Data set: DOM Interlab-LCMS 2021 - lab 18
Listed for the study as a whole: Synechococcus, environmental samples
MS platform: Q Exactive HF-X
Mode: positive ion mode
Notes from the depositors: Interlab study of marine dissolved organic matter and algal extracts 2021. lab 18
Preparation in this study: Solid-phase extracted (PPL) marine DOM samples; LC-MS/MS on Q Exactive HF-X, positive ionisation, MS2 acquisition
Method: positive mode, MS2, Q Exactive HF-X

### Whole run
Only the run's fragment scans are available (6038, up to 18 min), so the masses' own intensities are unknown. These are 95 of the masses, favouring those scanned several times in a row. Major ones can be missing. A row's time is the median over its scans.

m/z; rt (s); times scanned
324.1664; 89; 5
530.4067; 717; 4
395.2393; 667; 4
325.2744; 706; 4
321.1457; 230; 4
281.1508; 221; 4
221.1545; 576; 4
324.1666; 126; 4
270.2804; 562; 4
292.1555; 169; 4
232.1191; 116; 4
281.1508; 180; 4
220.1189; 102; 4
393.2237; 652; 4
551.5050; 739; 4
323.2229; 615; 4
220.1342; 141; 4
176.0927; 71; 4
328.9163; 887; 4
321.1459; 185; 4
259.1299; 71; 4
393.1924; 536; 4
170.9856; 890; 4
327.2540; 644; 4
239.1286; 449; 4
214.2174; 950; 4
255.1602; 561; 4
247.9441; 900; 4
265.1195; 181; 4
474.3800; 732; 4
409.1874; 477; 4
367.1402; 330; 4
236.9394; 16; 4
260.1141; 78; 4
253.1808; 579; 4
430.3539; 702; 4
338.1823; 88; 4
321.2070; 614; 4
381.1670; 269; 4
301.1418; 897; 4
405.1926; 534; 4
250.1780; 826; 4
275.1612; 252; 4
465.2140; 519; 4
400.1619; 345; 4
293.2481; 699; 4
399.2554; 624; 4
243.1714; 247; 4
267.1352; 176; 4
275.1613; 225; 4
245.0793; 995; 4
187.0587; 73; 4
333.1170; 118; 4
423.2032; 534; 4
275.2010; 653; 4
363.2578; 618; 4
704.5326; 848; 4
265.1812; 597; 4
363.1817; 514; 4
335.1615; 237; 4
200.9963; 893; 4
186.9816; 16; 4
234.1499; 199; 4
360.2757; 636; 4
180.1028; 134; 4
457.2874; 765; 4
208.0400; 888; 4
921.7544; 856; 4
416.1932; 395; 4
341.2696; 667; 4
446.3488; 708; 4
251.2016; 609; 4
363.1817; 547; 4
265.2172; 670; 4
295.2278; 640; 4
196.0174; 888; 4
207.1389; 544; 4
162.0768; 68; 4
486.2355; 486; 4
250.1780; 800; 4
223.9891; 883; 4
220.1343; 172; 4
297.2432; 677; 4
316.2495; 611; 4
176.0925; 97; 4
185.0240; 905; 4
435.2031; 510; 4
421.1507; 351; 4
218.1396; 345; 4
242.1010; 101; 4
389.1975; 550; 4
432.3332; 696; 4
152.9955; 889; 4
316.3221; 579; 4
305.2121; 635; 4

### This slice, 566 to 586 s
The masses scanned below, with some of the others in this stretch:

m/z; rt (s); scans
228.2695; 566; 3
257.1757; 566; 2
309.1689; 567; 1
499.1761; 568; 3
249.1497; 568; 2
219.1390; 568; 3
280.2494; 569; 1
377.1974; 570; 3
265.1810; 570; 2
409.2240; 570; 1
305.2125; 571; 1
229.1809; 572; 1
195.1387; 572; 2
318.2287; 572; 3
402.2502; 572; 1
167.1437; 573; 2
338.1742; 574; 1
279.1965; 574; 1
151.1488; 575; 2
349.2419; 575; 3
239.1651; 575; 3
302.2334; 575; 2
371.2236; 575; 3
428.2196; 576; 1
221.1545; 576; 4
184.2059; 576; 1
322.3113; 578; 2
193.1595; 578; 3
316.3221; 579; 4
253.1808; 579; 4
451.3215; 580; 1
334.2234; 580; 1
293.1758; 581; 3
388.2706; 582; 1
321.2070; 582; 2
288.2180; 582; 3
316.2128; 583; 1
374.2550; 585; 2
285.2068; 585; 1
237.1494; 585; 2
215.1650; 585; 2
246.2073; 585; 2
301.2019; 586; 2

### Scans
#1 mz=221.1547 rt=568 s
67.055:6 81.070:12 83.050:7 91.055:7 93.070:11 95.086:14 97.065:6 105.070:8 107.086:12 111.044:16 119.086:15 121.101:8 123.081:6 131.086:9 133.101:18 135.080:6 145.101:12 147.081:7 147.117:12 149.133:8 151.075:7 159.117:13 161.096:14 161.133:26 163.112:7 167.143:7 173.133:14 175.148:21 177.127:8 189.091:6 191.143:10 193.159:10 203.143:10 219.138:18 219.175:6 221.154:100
Composition C14H21O2+; not identified further.
Peaks:
67.055 = C5H7+
81.070 = C6H9+
83.050 = C5H7O+
91.055 = C7H7+
93.070 = C7H9+
95.086 = C7H11+
97.065 = C6H9O+
105.070 = C8H9+
107.086 = C8H11+
111.044 = C6H7O2+
119.086 = C9H11+
121.101 = C9H13+
123.081 = C8H11O+
131.086 = C10H11+
133.101 = C10H13+
135.080 = C9H11O+
145.101 = C11H13+
147.081 = C10H11O+
147.117 = C11H15+
149.133 = C11H17+
151.075 = C9H11O2+
159.117 = C12H15+
161.096 = C11H13O+
161.133 = C12H17+
163.112 = C11H15O+
167.143 = C11H19O+
173.133 = C13H17+
175.148 = C13H19+
177.127 = C12H17O+
191.143 = C13H19O+
193.159 = C13H21O+
203.143 = C14H19O+
221.154 = C14H21O2+ (precursor)

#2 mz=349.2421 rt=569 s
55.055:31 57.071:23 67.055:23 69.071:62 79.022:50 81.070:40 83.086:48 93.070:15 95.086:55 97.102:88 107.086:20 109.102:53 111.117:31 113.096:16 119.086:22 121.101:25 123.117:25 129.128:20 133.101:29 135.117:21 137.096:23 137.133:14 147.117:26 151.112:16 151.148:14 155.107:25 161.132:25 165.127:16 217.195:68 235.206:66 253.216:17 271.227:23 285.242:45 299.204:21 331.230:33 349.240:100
Ion C18H37O4S+; neutral C18H36O4S, RDBE 1; structure open.
Peaks:
55.055 = C4H7+
57.071 = C4H9+
67.055 = C5H7+
69.071 = C5H9+
79.022 = C2H7OS+
81.070 = C6H9+
83.086 = C6H11+
93.070 = C7H9+
95.086 = C7H11+
97.102 = C7H13+
107.086 = C8H11+
109.102 = C8H13+
111.117 = C8H15+
113.096 = C7H13O+
119.086 = C9H11+
121.101 = C9H13+
123.117 = C9H15+
129.128 = C8H17O+
133.101 = C10H13+
135.117 = C10H15+
137.096 = C9H13O+
137.133 = C10H17+
147.117 = C11H15+
151.112 = C10H15O+
151.148 = C11H19+
155.107 = C9H15O2+
161.132 = C12H17+
165.127 = C11H17O+
217.195 = C16H25+
235.206 = C16H27O+
253.216 = C16H29O2+
271.227 = C16H31O3+
285.242 = C17H33O3+
299.204 = C17H31O2S+
331.230 = C18H35O3S+
349.240 = C18H37O4S+ (precursor)

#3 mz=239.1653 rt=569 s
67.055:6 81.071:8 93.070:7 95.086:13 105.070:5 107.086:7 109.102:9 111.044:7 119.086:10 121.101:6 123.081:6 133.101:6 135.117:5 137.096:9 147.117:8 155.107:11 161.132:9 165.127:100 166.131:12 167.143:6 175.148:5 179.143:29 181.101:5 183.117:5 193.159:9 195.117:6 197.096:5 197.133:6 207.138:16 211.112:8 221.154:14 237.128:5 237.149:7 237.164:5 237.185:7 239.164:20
Composition C14H23O3+; not identified further.
Peaks:
67.055 = C5H7+
81.071 = C6H9+
93.070 = C7H9+
95.086 = C7H11+
105.070 = C8H9+
107.086 = C8H11+
109.102 = C8H13+
111.044 = C6H7O2+
119.086 = C9H11+
121.101 = C9H13+
123.081 = C8H11O+
133.101 = C10H13+
135.117 = C10H15+
137.096 = C9H13O+
147.117 = C11H15+
155.107 = C9H15O2+
161.132 = C12H17+
165.127 = C11H17O+
167.143 = C11H19O+
175.148 = C13H19+
179.143 = C12H19O+
193.159 = C13H21O+
207.138 = C13H19O2+
221.154 = C14H21O2+
239.164 = C14H23O3+ (precursor)

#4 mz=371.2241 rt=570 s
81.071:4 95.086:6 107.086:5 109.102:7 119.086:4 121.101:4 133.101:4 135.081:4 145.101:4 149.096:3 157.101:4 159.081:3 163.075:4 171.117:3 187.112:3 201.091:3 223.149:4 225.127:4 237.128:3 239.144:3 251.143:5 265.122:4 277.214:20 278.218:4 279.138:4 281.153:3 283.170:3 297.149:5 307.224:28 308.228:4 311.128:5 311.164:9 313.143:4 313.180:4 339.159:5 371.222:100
Low-mass fragments fit 171.117 C13H15+, 157.101 C12H13+, 145.101 C11H13+, 133.101 C10H13+, 121.101 C9H13+, 119.086 C9H11+, 109.102 C8H13+, 107.086 C8H11+, 95.086 C7H11+, 81.071 C6H9+.

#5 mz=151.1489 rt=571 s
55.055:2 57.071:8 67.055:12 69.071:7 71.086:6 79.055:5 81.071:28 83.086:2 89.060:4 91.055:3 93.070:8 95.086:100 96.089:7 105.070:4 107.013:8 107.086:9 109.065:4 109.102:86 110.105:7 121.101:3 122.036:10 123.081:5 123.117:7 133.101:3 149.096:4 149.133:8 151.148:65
Composition C11H19+; not identified further.
Peaks:
57.071 = C4H9+
67.055 = C5H7+
69.071 = C5H9+
71.086 = C5H11+
79.055 = C6H7+
81.071 = C6H9+
93.070 = C7H9+
95.086 = C7H11+
107.086 = C8H11+
109.102 = C8H13+
123.117 = C9H15+
151.148 = C11H19+ (precursor)

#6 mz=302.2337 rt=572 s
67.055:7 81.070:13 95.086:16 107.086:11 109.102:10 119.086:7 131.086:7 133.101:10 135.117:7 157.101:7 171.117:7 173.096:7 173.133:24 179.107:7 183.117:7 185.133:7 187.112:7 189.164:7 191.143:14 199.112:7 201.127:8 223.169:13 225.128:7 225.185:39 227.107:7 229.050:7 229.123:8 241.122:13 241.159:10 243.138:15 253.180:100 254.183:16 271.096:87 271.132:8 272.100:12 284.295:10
Ion C16H32NO4+, likely [M+NH4]+ of C16H28O4; structure open.
Peaks:
67.055 = C5H7+
81.070 = C6H9+
95.086 = C7H11+
107.086 = C8H11+
109.102 = C8H13+
119.086 = C9H11+
131.086 = C10H11+
133.101 = C10H13+
135.117 = C10H15+
157.101 = C12H13+
171.117 = C13H15+
173.133 = C13H17+
185.133 = C14H17+
189.164 = C14H21+
191.143 = C13H19O+
223.169 = C14H23O2+
225.185 = C14H25O2+
253.180 = C15H25O3+

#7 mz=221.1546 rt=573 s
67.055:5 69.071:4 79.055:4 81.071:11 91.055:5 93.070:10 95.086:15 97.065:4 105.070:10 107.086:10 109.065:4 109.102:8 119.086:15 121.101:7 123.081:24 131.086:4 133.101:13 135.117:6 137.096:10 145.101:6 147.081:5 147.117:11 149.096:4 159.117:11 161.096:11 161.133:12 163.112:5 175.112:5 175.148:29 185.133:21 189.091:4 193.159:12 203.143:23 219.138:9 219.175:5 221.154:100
Composition C14H21O2+; not identified further.
Peaks:
67.055 = C5H7+
69.071 = C5H9+
79.055 = C6H7+
81.071 = C6H9+
91.055 = C7H7+
93.070 = C7H9+
95.086 = C7H11+
97.065 = C6H9O+
105.070 = C8H9+
107.086 = C8H11+
109.065 = C7H9O+
109.102 = C8H13+
119.086 = C9H11+
121.101 = C9H13+
123.081 = C8H11O+
131.086 = C10H11+
133.101 = C10H13+
135.117 = C10H15+
137.096 = C9H13O+
145.101 = C11H13+
147.081 = C10H11O+
147.117 = C11H15+
149.096 = C10H13O+
159.117 = C12H15+
161.096 = C11H13O+
161.133 = C12H17+
163.112 = C11H15O+
175.112 = C12H15O+
175.148 = C13H19+
185.133 = C14H17+
193.159 = C13H21O+
203.143 = C14H19O+
221.154 = C14H21O2+ (precursor)

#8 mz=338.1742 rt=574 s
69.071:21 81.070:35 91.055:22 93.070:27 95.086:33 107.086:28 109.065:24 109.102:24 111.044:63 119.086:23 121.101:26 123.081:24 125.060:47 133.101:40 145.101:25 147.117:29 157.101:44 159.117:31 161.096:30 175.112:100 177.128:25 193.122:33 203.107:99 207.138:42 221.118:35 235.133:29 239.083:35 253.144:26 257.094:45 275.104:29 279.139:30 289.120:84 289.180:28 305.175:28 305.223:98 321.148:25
Neutral losses: NH3 to 321.148. Low-mass fragments fit 159.117 C12H15+, 157.101 C12H13+, 147.117 C11H15+, 145.101 C11H13+, 133.101 C10H13+, 121.101 C9H13+, 119.086 C9H11+, 109.102 C8H13+, 109.065 C7H9O+, 107.086 C8H11+, 95.086 C7H11+, 93.070 C7H9+, 91.055 C7H7+, 81.070 C6H9+, 69.071 C5H9+.

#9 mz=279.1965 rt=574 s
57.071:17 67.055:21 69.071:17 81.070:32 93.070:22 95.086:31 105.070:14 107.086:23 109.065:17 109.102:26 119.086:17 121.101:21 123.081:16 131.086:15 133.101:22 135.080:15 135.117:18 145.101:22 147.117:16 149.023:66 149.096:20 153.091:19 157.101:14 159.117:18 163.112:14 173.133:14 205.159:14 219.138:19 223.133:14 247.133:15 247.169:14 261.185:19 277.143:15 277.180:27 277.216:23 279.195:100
Composition C17H27O3+; not identified further.
Peaks:
57.071 = C4H9+
67.055 = C5H7+
69.071 = C5H9+
81.070 = C6H9+
93.070 = C7H9+
95.086 = C7H11+
105.070 = C8H9+
107.086 = C8H11+
109.065 = C7H9O+
109.102 = C8H13+
119.086 = C9H11+
121.101 = C9H13+
123.081 = C8H11O+
131.086 = C10H11+
133.101 = C10H13+
135.080 = C9H11O+
135.117 = C10H15+
145.101 = C11H13+
147.117 = C11H15+
149.096 = C10H13O+
153.091 = C9H13O2+
159.117 = C12H15+
163.112 = C11H15O+
173.133 = C13H17+
205.159 = C14H21O+
219.138 = C14H19O2+
223.133 = C13H19O3+
247.169 = C16H23O2+
261.185 = C17H25O2+
279.195 = C17H27O3+ (precursor)

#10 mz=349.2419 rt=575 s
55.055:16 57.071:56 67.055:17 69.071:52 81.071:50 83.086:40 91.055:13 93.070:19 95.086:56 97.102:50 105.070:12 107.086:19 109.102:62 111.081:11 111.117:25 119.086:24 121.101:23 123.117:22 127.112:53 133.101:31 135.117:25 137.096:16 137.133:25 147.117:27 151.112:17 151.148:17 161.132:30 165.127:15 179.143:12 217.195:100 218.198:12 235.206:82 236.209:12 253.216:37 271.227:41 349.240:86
Ranked ion formulas (unconfirmed): C18H37O4S+, score 0.87. The first would be C18H36O4S as [M+H]+. Under C18H37O4S+: peaks explained: 271.227 C16H31O3+, 253.216 C16H29O2+, 235.206 C16H27O+, 217.195 C16H25+, 179.143 C12H19O+, 165.127 C11H17O+, 161.132 C12H17+, 151.148 C11H19+, 151.112 C10H15O+, 147.117 C11H15+, 137.133 C10H17+, 137.096 C9H13O+, 135.117 C10H15+, 133.101 C10H13+, 127.112 C8H15O+, 123.117 C9H15+, 121.101 C9H13+, 119.086 C9H11+, 111.117 C8H15+, 111.081 C7H11O+, 109.102 C8H13+, 107.086 C8H11+, 105.070 C8H9+, 97.102 C7H13+, 95.086 C7H11+, 93.070 C7H9+, 91.055 C7H7+, 83.086 C6H11+, 81.071 C6H9+, 69.071 C5H9+, 67.055 C5H7+, 57.071 C4H9+, 55.055 C4H7+.

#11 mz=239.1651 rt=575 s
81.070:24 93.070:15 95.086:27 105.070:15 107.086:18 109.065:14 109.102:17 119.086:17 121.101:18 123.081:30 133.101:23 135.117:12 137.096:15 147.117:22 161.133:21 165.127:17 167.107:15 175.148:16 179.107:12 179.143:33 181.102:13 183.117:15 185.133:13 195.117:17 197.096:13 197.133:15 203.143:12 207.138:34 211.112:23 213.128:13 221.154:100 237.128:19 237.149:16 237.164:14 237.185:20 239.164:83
Composition C14H23O3+; not identified further.
Peaks:
81.070 = C6H9+
93.070 = C7H9+
95.086 = C7H11+
105.070 = C8H9+
107.086 = C8H11+
109.065 = C7H9O+
109.102 = C8H13+
119.086 = C9H11+
121.101 = C9H13+
123.081 = C8H11O+
133.101 = C10H13+
135.117 = C10H15+
137.096 = C9H13O+
147.117 = C11H15+
161.133 = C12H17+
165.127 = C11H17O+
167.107 = C10H15O2+
175.148 = C13H19+
179.107 = C11H15O2+
179.143 = C12H19O+
185.133 = C14H17+
203.143 = C14H19O+
207.138 = C13H19O2+
221.154 = C14H21O2+
239.164 = C14H23O3+ (precursor)

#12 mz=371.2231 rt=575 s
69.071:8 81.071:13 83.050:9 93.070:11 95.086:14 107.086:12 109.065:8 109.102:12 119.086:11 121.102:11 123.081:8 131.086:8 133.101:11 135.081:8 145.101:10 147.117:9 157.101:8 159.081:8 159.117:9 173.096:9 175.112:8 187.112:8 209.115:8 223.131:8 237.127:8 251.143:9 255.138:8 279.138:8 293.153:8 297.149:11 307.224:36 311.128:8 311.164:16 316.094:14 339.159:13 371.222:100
Tentative composition C23H31O4+.
Peaks:
69.071 = C5H9+
81.071 = C6H9+
83.050 = C5H7O+
93.070 = C7H9+
95.086 = C7H11+
107.086 = C8H11+
109.065 = C7H9O+
109.102 = C8H13+
119.086 = C9H11+
121.102 = C9H13+
123.081 = C8H11O+
131.086 = C10H11+
133.101 = C10H13+
135.081 = C9H11O+
145.101 = C11H13+
147.117 = C11H15+
157.101 = C12H13+
159.081 = C11H11O+
159.117 = C12H15+
173.096 = C12H13O+
175.112 = C12H15O+
187.112 = C13H15O+
237.127 = C17H17O+
251.143 = C18H19O+
255.138 = C17H19O2+
293.153 = C20H21O2+
297.149 = C19H21O3+
311.164 = C20H23O3+
371.222 = C23H31O4+ (precursor)

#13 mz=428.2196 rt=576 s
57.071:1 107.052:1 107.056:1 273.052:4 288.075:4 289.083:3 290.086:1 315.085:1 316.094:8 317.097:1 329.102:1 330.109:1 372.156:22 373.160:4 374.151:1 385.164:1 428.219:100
Neutral losses: C4H8 to 372.156. Ranked ion formulas (unconfirmed): C23H30N3O5+, score 0.43.

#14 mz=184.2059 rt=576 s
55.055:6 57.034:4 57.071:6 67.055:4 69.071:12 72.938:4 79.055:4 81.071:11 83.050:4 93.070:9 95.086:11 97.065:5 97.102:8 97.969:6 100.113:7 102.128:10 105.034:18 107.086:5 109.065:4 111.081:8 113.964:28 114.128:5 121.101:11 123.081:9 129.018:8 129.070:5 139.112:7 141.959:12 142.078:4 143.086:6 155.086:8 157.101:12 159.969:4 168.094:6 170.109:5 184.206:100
Tentative composition C12H26N+. This spectrum alone may not be enough to confirm it.

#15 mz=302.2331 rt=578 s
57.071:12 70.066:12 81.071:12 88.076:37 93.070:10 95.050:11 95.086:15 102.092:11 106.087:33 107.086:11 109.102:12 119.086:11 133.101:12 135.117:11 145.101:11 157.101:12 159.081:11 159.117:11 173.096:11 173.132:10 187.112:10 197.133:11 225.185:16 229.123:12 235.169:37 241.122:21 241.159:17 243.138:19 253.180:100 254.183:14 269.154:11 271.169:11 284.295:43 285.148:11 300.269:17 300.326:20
Composition C16H32NO4+; not identified further.
Peaks:
57.071 = C4H9+
81.071 = C6H9+
93.070 = C7H9+
95.050 = C6H7O+
95.086 = C7H11+
107.086 = C8H11+
109.102 = C8H13+
119.086 = C9H11+
133.101 = C10H13+
135.117 = C10H15+
145.101 = C11H13+
157.101 = C12H13+
159.081 = C11H11O+
159.117 = C12H15+
173.132 = C13H17+
225.185 = C14H25O2+
235.169 = C15H23O2+
253.180 = C15H25O3+

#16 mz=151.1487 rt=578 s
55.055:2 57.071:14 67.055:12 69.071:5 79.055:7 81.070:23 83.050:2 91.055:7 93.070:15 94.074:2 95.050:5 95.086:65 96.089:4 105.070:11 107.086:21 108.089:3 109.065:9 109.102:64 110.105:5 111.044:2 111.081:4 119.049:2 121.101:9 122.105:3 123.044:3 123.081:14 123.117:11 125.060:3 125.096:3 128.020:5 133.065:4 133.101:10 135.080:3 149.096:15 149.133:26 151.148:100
Composition C11H19+; not identified further.
Peaks:
57.071 = C4H9+
67.055 = C5H7+
69.071 = C5H9+
79.055 = C6H7+
81.070 = C6H9+
93.070 = C7H9+
95.086 = C7H11+
107.086 = C8H11+
109.102 = C8H13+
121.101 = C9H13+
123.117 = C9H15+
151.148 = C11H19+ (precursor)

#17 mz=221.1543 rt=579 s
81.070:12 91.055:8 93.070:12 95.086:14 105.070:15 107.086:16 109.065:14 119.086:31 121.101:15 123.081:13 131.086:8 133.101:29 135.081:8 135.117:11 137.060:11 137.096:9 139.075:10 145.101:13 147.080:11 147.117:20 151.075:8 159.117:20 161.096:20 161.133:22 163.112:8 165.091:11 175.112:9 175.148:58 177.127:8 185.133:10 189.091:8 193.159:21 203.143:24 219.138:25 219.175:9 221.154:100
Composition C14H21O2+; not identified further.
Peaks:
81.070 = C6H9+
91.055 = C7H7+
93.070 = C7H9+
95.086 = C7H11+
105.070 = C8H9+
107.086 = C8H11+
109.065 = C7H9O+
119.086 = C9H11+
121.101 = C9H13+
123.081 = C8H11O+
131.086 = C10H11+
133.101 = C10H13+
135.081 = C9H11O+
135.117 = C10H15+
137.060 = C8H9O2+
137.096 = C9H13O+
139.075 = C8H11O2+
145.101 = C11H13+
147.080 = C10H11O+
147.117 = C11H15+
151.075 = C9H11O2+
159.117 = C12H15+
161.096 = C11H13O+
161.133 = C12H17+
163.112 = C11H15O+
165.091 = C10H13O2+
175.112 = C12H15O+
175.148 = C13H19+
177.127 = C12H17O+
185.133 = C14H17+
193.159 = C13H21O+
203.143 = C14H19O+
221.154 = C14H21O2+ (precursor)

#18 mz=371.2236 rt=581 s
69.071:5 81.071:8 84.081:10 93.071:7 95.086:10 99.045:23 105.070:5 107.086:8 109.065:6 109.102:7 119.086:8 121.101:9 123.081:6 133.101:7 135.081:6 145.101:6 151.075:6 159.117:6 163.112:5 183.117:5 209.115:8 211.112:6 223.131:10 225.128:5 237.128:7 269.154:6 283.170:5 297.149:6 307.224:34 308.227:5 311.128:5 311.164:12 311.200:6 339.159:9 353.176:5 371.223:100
Low-mass fragments fit 159.117 C12H15+, 145.101 C11H13+, 133.101 C10H13+, 121.101 C9H13+, 119.086 C9H11+, 109.102 C8H13+, 109.065 C7H9O+, 107.086 C8H11+, 105.070 C8H9+, 99.045 C5H7O2+, 95.086 C7H11+, 93.071 C7H9+, 84.081 C5H10N+, 81.071 C6H9+, 69.071 C5H9+.

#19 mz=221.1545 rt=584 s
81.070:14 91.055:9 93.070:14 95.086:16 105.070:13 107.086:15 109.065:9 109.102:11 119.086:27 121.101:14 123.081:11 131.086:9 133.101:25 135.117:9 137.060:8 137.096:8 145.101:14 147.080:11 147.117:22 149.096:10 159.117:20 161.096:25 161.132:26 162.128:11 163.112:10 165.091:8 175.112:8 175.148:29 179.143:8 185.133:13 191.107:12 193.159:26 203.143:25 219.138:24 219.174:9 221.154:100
Composition C14H21O2+; not identified further.
Peaks:
81.070 = C6H9+
91.055 = C7H7+
93.070 = C7H9+
95.086 = C7H11+
105.070 = C8H9+
107.086 = C8H11+
109.065 = C7H9O+
109.102 = C8H13+
119.086 = C9H11+
121.101 = C9H13+
123.081 = C8H11O+
131.086 = C10H11+
133.101 = C10H13+
135.117 = C10H15+
137.060 = C8H9O2+
137.096 = C9H13O+
145.101 = C11H13+
147.080 = C10H11O+
147.117 = C11H15+
149.096 = C10H13O+
159.117 = C12H15+
161.096 = C11H13O+
161.132 = C12H17+
163.112 = C11H15O+
165.091 = C10H13O2+
175.112 = C12H15O+
175.148 = C13H19+
179.143 = C12H19O+
185.133 = C14H17+
191.107 = C12H15O2+
193.159 = C13H21O+
203.143 = C14H19O+
221.154 = C14H21O2+ (precursor)

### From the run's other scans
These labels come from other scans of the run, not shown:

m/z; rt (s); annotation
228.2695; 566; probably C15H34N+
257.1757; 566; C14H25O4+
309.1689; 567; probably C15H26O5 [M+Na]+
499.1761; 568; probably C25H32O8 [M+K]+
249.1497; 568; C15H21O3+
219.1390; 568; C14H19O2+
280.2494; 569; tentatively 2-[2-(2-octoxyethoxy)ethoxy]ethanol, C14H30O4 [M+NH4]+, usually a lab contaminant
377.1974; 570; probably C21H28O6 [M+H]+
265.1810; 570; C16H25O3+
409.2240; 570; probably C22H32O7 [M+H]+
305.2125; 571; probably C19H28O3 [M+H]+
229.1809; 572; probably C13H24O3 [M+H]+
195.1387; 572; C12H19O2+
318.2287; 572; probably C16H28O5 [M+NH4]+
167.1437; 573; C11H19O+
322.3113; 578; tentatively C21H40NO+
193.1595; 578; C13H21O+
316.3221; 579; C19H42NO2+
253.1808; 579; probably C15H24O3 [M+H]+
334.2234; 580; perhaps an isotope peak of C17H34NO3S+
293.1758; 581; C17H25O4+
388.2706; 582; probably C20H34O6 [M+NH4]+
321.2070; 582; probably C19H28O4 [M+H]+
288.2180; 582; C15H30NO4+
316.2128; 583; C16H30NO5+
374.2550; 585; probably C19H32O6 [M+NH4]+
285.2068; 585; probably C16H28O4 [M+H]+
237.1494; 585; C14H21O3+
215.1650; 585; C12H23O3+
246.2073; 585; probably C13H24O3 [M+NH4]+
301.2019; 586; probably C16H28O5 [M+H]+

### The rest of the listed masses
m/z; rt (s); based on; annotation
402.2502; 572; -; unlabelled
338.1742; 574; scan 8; unlabelled
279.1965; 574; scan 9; C17H27O3+
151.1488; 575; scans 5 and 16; C11H19+
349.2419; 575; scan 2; C18H37O4S+
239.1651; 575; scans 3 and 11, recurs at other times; C14H23O3+ (perhaps background, or a peak's tail)
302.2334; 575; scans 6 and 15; probably C16H28O4 [M+NH4]+
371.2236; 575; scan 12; tentatively C23H31O4+
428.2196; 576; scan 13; unlabelled
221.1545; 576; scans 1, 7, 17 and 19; C14H21O2+
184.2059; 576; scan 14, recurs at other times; tentatively C12H26N+ (perhaps background, or a peak's tail)
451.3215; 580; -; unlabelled